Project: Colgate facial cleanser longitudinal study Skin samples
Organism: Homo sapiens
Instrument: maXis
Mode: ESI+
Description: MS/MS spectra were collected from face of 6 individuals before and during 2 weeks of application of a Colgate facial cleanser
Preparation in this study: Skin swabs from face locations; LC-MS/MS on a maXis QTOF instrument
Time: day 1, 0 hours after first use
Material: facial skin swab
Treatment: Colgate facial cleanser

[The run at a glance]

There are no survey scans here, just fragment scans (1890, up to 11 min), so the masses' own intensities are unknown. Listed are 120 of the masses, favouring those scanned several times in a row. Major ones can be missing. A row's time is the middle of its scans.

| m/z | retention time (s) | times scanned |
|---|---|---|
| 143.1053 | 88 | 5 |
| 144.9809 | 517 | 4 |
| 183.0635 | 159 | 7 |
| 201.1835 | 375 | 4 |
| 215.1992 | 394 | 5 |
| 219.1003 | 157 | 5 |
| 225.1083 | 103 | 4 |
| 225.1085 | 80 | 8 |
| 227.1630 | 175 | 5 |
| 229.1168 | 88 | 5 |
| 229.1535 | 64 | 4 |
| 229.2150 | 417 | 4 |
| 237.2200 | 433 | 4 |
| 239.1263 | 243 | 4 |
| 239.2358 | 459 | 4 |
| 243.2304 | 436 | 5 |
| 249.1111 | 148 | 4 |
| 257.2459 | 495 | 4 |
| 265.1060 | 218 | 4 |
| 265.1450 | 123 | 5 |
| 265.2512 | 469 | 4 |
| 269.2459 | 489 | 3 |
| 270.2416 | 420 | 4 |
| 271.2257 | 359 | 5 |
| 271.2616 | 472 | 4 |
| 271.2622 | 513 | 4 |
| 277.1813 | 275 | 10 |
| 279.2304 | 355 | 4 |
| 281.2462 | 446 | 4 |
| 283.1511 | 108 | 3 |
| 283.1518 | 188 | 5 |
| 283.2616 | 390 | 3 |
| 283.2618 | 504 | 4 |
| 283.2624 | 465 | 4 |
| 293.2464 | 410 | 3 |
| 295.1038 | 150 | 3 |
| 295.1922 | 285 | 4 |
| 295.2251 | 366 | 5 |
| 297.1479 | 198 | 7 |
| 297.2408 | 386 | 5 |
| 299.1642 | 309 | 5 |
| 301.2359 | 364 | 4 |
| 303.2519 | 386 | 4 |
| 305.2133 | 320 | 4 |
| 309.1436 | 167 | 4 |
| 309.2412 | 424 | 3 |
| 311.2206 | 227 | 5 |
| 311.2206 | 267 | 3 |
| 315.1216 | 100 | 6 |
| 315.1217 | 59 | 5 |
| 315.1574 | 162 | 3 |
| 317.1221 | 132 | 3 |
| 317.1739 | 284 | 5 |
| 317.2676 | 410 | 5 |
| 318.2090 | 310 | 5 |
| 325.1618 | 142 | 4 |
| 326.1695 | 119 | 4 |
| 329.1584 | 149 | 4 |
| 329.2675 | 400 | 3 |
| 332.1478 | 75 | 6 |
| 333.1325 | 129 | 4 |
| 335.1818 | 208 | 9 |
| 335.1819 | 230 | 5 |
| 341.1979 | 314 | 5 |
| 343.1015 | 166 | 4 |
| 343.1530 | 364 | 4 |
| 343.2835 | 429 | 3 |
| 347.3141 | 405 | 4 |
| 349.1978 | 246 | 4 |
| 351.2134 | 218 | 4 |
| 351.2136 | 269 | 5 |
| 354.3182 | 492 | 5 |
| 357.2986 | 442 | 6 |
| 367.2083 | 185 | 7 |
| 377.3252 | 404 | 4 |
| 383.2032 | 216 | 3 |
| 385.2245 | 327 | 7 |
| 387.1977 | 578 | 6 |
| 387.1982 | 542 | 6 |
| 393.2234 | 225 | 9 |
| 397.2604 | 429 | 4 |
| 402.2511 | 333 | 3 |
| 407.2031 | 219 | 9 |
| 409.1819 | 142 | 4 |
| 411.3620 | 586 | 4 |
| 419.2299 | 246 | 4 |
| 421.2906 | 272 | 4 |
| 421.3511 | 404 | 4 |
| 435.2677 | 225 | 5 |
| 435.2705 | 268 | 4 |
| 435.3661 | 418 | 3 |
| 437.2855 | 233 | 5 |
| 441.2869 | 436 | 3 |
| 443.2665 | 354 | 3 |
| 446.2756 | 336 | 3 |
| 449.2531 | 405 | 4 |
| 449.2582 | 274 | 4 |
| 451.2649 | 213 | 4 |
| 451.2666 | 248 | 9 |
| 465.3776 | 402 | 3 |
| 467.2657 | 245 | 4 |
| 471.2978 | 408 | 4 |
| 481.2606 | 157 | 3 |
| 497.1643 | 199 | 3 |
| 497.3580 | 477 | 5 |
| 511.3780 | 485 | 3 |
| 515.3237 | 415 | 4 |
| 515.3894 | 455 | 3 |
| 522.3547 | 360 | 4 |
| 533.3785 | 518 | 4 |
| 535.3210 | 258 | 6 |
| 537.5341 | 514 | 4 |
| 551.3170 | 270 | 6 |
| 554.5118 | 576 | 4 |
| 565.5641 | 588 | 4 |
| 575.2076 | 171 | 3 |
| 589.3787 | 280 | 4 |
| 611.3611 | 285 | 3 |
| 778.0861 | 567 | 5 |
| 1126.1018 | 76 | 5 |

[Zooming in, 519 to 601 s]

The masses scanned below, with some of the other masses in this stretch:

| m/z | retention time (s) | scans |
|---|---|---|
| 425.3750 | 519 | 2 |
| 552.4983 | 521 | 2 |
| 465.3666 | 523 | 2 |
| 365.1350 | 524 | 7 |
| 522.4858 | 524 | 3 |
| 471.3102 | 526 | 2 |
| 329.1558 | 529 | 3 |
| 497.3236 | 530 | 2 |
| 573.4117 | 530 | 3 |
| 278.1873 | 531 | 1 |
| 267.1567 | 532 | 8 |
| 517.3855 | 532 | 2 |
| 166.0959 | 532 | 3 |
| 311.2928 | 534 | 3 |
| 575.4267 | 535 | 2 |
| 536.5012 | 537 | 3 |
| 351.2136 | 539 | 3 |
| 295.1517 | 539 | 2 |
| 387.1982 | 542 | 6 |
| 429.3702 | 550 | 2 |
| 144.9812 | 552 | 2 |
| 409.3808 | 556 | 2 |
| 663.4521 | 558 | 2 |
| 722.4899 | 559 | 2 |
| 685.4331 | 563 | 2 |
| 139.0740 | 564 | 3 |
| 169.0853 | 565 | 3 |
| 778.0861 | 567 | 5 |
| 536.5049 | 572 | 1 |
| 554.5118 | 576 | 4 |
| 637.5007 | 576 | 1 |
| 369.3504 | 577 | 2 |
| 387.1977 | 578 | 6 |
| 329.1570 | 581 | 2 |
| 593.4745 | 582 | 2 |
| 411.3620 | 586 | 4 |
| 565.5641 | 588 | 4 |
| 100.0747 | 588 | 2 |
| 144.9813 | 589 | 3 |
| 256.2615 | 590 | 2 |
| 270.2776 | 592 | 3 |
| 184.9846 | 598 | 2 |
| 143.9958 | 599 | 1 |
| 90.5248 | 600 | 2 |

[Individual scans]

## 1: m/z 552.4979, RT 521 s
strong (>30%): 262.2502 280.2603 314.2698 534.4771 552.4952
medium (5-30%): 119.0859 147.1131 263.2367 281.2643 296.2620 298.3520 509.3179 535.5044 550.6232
Ion formula probably C34H66NO4+. Some main peaks are unassigned, so the spectrum may be mixed.

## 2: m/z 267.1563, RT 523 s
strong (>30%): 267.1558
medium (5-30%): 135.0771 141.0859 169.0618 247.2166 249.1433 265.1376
Ion formula probably C15H23O4+. This scan alone may not settle the call.

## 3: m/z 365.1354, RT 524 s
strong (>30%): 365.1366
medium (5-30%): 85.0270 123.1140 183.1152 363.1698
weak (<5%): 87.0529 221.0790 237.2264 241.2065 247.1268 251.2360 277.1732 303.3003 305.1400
Ion formula probably C20H22NaO5+. This ion alone may not settle the call.

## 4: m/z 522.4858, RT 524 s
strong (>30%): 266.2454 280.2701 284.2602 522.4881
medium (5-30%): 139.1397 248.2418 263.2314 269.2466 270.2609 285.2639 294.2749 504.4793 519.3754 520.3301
Ion formula probably C33H64NO3+.

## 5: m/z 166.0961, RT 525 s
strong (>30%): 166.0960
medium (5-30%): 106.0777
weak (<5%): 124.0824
Ion formula probably C8H12N3O+. This scan alone may not settle the call.

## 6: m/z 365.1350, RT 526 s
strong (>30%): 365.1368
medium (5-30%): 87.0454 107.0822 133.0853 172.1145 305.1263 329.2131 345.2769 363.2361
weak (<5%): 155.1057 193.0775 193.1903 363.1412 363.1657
The ion is C20H22NaO5+. This ion alone may not settle the call.

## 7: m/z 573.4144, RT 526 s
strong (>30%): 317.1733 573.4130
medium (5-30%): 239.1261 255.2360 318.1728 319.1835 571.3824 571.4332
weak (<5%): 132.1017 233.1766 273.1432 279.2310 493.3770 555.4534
Ion formula probably C33H58NaO6+. This scan alone may not settle the call. Estimated probability 0.75.
Peaks: 273.1432 = C15H22NaO3+; 279.2310 = C18H31O2+; 317.1733 = C17H26NaO4+; 573.4130 = precursor

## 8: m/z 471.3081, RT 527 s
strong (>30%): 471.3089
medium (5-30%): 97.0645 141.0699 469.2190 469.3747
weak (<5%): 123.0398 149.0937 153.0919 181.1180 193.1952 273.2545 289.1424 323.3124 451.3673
Ion formula probably C27H44NaO5+. This ion alone may not settle the call.

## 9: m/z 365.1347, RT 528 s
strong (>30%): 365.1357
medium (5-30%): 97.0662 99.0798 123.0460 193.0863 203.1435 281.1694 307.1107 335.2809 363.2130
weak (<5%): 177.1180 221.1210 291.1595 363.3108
The ion is C20H22NaO5+. This ion alone may not settle the call.

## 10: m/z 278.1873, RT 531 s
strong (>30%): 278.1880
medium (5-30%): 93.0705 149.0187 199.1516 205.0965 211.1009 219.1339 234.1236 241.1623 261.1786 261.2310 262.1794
Ion formula probably C20H24N+. This scan alone may not settle the call.

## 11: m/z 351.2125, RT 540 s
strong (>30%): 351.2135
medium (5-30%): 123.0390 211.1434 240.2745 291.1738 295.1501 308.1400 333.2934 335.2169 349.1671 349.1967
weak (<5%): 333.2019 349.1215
Ion formula probably C18H32NaO5+. This spectrum alone may not be enough to confirm it.

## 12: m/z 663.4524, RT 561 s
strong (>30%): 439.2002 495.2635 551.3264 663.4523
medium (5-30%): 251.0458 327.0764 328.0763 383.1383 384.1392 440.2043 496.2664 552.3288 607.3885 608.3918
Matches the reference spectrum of Tris(2,4-di-tert-butylphenyl)phosphate. Formula C42H63O4P, ion [M+H]+, structure CC(C)(C)c1ccc(OP(=O)(Oc2ccc(C(C)(C)C)cc2C(C)(C)C)Oc2ccc(C(C)(C)C)cc2C(C)(C)C)c(C(C)(C)C)c1.
Peaks: 327.0764 = C18H16O4P+; 383.1383 = C22H24O4P+; 439.2002 = C26H32O4P+; 495.2635 = C30H40O4P+; 551.3264 = C34H48O4P+; 607.3885 = C38H56O4P+ (loss of C4H8); 663.4523 = precursor

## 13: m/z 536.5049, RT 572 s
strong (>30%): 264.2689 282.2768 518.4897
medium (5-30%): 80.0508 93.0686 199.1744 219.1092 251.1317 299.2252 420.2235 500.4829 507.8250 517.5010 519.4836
The fragments point to ceramide: Cer 18:1;O2/16:1, C34H65NO3, [M+H]+.
Peaks: 93.0686 = C7H9+; 264.2689 = C18H34N+; 282.2768 = C18H36NO+; 500.4829 = C34H62NO+ (loss of 2 H2O); 518.4897 = C34H64NO2+ (loss of H2O)

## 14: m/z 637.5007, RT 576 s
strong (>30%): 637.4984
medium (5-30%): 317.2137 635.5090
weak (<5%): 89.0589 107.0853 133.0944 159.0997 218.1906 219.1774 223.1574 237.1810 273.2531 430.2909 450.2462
By mass alone: 107.0853 C8H11+, 89.0589 C4H9O2+. Commonly read as 89.0589 (polyethylene glycol unit), though other structures fit.

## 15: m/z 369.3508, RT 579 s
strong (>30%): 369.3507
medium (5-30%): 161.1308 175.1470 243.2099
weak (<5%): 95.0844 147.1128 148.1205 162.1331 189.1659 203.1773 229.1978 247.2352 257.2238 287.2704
The ion is C27H45+. Estimated probability 0.99. Class: Steroids and steroid derivatives.
Peaks: 95.0844 = C7H11+; 161.1308 = C12H17+; 175.1470 = C13H19+; 203.1773 = C15H23+; 243.2099 = C18H27+; 257.2238 = C19H29+; 287.2704 = C21H35+ (loss of C6H10); 369.3507 = precursor

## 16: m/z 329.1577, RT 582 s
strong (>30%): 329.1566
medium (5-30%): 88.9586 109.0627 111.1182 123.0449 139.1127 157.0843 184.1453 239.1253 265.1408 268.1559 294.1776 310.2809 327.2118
Mass differences fit CH2O2 + H2O to 265.1408. By mass alone: 123.0449 C7H7O2+.

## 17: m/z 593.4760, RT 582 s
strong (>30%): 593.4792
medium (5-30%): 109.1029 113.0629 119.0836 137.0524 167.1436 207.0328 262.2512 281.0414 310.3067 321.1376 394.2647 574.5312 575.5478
By mass alone: 167.1436 C11H19O+.

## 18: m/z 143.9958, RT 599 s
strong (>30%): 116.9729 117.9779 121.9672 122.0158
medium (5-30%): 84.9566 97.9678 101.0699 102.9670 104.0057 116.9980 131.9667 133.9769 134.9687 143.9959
Reads as inorganic or metal-containing ion. This scan alone may not settle the call. Estimated probability 0.78.

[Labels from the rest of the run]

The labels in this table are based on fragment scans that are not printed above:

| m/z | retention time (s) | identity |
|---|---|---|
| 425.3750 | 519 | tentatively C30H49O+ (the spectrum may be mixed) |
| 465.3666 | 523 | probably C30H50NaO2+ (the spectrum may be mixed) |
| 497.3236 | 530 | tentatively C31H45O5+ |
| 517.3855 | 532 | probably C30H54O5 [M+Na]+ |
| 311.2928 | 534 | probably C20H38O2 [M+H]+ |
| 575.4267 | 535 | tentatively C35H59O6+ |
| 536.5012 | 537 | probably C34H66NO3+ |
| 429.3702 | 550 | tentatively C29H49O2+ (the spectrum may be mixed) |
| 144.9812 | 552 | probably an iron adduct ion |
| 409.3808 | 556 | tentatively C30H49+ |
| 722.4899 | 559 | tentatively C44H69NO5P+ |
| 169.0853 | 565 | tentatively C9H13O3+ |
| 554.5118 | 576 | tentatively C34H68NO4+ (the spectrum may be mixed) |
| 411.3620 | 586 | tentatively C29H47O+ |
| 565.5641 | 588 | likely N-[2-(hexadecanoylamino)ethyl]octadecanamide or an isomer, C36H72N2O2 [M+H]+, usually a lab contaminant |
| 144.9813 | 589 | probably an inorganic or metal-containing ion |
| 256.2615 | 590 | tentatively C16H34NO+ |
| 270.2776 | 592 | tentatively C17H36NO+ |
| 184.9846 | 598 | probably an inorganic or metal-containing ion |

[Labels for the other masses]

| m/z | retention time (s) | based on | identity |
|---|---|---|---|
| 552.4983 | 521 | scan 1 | tentatively C34H66NO4+ (the spectrum may be mixed) |
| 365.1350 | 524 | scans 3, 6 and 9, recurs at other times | tentatively C20H22NaO5+ (perhaps background, or a peak's tail) |
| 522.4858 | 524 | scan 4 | tentatively C33H64NO3+ |
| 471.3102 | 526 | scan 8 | tentatively C27H44NaO5+ |
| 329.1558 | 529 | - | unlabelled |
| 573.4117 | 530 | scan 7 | tentatively C33H58NaO6+ |
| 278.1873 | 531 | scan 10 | tentatively C20H24N+ |
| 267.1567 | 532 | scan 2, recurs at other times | tentatively C15H23O4+ (perhaps background, or a peak's tail) |
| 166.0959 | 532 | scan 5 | tentatively C8H12N3O+ |
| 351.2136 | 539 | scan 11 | tentatively C18H32NaO5+ |
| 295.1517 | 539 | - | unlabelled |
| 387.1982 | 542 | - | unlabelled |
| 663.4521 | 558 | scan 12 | putatively Tris(2,4-di-tert-butylphenyl)phosphate, C42H63O4P [M+H]+, usually a lab contaminant |
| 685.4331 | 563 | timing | probably [M+Na]+ of the molecule that gives 663.4521 (putatively Tris(2,4-di-tert-butylphenyl)phosphate), usually a lab contaminant |
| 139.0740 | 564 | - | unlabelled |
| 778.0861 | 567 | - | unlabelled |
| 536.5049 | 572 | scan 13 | Cer 18:1;O2/16:1, C34H65NO3 [M+H]+ |
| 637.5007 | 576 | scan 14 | unlabelled |
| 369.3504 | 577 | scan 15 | C27H45+ |
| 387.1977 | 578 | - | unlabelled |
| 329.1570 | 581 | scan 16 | unlabelled |
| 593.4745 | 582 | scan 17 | unlabelled |
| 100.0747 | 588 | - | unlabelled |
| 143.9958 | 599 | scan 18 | probably an inorganic or metal-containing ion |
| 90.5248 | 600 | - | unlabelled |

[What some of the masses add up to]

- At 558 s, 2 masses probably come from one molecule, putatively Tris(2,4-di-tert-butylphenyl)phosphate (C42H63O4P), usually a lab contaminant: 663.4521 [M+H]+ and 685.4331 [M+Na]+.